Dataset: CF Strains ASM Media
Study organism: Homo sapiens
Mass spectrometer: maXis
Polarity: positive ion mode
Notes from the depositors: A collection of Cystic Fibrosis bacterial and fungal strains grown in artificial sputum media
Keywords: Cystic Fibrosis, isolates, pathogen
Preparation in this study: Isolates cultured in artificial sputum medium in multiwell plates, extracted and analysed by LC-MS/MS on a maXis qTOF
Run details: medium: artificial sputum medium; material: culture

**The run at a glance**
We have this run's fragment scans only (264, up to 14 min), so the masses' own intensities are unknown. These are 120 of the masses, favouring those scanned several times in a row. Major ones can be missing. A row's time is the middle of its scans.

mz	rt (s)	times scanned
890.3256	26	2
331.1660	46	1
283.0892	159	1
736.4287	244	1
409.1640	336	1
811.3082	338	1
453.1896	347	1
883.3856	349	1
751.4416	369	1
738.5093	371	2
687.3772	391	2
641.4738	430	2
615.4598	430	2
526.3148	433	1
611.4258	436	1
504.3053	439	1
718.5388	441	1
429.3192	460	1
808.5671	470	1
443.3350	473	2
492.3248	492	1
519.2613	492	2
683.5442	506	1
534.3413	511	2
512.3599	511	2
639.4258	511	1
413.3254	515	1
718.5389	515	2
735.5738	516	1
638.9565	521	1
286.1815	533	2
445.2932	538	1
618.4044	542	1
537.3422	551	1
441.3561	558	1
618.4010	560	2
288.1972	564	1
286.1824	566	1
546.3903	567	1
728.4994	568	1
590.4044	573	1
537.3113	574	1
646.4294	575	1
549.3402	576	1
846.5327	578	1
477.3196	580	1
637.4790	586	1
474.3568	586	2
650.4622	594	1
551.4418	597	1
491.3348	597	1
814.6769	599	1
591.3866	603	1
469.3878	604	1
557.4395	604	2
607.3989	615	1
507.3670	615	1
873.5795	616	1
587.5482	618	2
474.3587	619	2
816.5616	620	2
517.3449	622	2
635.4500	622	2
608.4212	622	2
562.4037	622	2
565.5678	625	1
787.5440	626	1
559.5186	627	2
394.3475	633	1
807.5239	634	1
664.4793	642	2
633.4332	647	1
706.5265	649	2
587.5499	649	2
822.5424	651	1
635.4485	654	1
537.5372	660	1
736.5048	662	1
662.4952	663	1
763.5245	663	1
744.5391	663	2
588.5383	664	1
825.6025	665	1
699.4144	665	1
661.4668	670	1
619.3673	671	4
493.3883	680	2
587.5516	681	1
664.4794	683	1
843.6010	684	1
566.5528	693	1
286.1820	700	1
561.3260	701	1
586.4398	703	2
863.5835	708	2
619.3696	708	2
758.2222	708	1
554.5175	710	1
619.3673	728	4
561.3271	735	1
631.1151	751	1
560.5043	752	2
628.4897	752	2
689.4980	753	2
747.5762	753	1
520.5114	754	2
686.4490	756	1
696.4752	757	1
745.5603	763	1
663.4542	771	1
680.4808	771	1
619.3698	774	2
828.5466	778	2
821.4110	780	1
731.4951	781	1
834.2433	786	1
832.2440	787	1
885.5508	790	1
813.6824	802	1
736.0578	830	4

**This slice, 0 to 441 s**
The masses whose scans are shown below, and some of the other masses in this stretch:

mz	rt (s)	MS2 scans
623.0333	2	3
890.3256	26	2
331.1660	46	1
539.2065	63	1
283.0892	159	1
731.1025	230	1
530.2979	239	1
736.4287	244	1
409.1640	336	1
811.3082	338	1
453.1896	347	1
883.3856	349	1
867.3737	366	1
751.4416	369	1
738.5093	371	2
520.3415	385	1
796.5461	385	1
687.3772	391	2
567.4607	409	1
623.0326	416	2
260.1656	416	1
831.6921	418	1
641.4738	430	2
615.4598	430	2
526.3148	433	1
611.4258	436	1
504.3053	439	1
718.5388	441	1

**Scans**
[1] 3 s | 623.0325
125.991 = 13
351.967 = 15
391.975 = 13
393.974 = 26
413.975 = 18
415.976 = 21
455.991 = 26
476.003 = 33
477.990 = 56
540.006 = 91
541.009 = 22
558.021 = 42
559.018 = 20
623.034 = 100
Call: Mass differences fit CH2O2 + H2O to 559.018.

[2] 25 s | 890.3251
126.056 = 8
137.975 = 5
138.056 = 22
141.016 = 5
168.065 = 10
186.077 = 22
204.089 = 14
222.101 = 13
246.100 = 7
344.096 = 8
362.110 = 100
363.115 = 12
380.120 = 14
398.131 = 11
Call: Ion formula probably C34H56N3O24+.
Peaks:
362.110 = C14H20NO10+
222.101 = C14H12N3+
186.077 = C8H12NO4+
168.065 = C8H10NO3+
138.056 = C7H8NO2+
126.056 = C6H8NO2+

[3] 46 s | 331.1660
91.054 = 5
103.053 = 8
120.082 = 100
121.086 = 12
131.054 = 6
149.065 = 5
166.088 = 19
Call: Composition C18H23N2O4+; not identified further. This scan alone may not settle the call.
Peaks:
120.082 = C8H10N+
91.054 = C7H7+

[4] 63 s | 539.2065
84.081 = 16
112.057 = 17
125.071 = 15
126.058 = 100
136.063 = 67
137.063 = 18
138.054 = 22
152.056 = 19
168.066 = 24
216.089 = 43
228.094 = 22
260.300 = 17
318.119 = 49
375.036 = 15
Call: Ion formula probably C21H35N2O14+. This scan alone may not settle the call.
Peaks:
318.119 = C13H20NO8+
168.066 = C8H10NO3+
152.056 = C4H10NO5+
138.054 = C7H8NO2+
125.071 = C6H9N2O+
84.081 = C5H10N+
Ranked candidates for C21H34N2O14 [M+H]+:
(DAG)(NAM)-None, CC(=O)NC1C(OC2C(CO)OC(O)C(NC(C)=O)C2OC(C)C(=O)O)OC(COC(C)=O)C(O)C1O, p=0.08
CC(=O)NC1C(O)OC(CO)C(OC2OC(COC(C)=O)C(O)C(OC(C)C(=O)O)C2NC(C)=O)C1O (in silico), p=0.05
(NAG)(DAM)-None, CC(=O)NC1C(OC2C(COC(C)=O)OC(O)C(NC(C)=O)C2OC(C)C(=O)O)OC(CO)C(O)C1O, p=0.03
other, p=0.84

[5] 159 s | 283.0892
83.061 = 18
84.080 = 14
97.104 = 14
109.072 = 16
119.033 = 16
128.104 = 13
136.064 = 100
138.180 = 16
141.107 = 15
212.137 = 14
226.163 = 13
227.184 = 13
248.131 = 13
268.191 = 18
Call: Low-mass fragments fit 84.080 C5H10N+, 83.061 C4H7N2+.

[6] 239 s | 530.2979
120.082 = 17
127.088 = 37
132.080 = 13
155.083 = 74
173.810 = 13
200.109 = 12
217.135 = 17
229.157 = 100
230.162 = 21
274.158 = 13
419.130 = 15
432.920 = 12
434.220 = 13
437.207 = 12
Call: Ion formula probably C27H40N5O6+. This scan alone may not settle the call.
Peaks:
437.207 = C25H29N2O5+
434.220 = C24H28N5O3+
274.158 = C20H20N+
217.135 = C13H17N2O+
155.083 = C7H11N2O2+
132.080 = C9H10N+
120.082 = C8H10N+
Ranked candidates for C27H39N5O6 [M+H]+:
CCC(C)C(NC(=O)C1CCCN1C(=O)C(Cc1ccccc1)NC(=O)C1CCCN1C(=O)CN)C(=O)O, p=0.10
CC(C)CC(NC(=O)C1CCCN1C(=O)C(Cc1ccccc1)NC(=O)C1CCCN1C(=O)CN)C(=O)O, p=0.05
other, p=0.85

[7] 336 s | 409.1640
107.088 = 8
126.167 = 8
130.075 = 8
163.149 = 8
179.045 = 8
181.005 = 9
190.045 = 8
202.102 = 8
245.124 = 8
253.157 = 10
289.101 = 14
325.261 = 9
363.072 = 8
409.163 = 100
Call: Ion formula probably C22H26NaO6+. This scan alone may not settle the call.

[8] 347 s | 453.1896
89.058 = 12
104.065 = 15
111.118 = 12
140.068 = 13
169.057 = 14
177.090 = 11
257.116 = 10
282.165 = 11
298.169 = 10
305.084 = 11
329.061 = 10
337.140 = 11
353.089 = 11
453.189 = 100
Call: Ion formula probably C24H30NaO7+. Another ion of the same compound would help confirm this.

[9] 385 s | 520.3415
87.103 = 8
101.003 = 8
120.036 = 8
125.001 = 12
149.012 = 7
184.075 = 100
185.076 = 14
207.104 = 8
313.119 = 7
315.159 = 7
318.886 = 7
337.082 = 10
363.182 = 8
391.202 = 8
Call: A weak lead: LPC 18:2, C26H50NO7P, [M+H]+.
Peaks:
125.001 = C2H6O4P+

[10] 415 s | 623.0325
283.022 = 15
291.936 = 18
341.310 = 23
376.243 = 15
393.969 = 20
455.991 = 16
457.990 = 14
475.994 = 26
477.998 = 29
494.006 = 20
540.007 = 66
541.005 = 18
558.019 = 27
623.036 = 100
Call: Unknown.

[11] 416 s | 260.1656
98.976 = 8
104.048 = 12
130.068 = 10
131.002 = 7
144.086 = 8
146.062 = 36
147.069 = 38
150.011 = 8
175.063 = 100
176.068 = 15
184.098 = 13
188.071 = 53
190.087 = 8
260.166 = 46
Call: Tentatively 2-heptyl-3-hydroxy-4(1H)-Quinolone, CCCCCCCc1nc2ccccc2c(O)c1O or a related isomer (C16H21NO2, [M+H]+). Likely class: Quinolines and derivatives.
Peaks:
260.166 = precursor
190.087 = C11H12NO2+
188.071 = C11H10NO2+
Ranked candidates for C16H21NO2 [M+H]+:
2-heptyl-3-hydroxy-4(1H)-Quinolone, CCCCCCCc1nc2ccccc2c(O)c1O, p=0.43
other, p=0.57

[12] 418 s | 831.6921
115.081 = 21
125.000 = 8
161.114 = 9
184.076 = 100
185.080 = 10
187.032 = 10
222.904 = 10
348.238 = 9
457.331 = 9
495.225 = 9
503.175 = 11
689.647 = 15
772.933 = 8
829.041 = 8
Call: Ion formula probably C47H96N2O7P+.
Peaks:
184.076 = C12H10NO+

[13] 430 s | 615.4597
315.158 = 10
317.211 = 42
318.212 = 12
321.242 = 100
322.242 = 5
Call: Ion formula probably C36H64NaO6+.

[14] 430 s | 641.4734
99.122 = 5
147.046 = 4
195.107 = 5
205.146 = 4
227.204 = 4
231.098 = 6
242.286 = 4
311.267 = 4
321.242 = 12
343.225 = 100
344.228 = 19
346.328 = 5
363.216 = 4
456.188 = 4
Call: Ion formula probably C38H66NaO6+.
Peaks:
231.098 = C12H16NaO3+

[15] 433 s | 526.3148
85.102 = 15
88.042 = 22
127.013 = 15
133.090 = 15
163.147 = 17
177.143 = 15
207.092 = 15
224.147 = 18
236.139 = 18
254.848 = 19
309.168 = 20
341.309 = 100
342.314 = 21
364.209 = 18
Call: Ion formula probably C24H49NO9P+.

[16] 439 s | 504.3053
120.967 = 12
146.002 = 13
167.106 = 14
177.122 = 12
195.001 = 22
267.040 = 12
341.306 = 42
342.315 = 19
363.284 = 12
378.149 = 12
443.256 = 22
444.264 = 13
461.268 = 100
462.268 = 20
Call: Probably LPE 18:0, C23H48NO7P, as [M+Na]+.
Peaks:
461.268 = C21H43NaO7P+
443.256 = C21H41NaO6P+
363.284 = C21H40NaO3+
341.306 = C21H41O3+
167.106 = C10H15O2+

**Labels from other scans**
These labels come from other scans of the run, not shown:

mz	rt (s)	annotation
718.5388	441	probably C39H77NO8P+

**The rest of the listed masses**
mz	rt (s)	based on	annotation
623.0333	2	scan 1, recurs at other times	unknown (perhaps background, or a peak's tail)
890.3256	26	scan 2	tentatively C34H56N3O24+
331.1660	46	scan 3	probably C18H23N2O4+
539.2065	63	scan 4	tentatively C21H35N2O14+
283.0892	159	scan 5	unknown
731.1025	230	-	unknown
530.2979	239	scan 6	tentatively C27H40N5O6+
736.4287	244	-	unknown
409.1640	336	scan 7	tentatively C22H26NaO6+
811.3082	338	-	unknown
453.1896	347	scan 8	tentatively C24H30NaO7+
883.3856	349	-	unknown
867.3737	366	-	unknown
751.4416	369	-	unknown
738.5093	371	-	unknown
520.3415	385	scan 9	tentatively LPC 18:2, C26H50NO7P [M+H]+
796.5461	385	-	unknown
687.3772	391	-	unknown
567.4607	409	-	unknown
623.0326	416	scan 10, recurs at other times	unknown (perhaps background, or a peak's tail)
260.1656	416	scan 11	tentatively 2-heptyl-3-hydroxy-4(1H)-Quinolone or an isomer, C16H21NO2 [M+H]+
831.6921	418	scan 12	tentatively C47H96N2O7P+
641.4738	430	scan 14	tentatively C38H66NaO6+
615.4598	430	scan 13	tentatively C36H64NaO6+
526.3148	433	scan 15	tentatively C24H49NO9P+
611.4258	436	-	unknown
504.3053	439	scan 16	likely LPE 18:0, C23H48NO7P [M+Na]+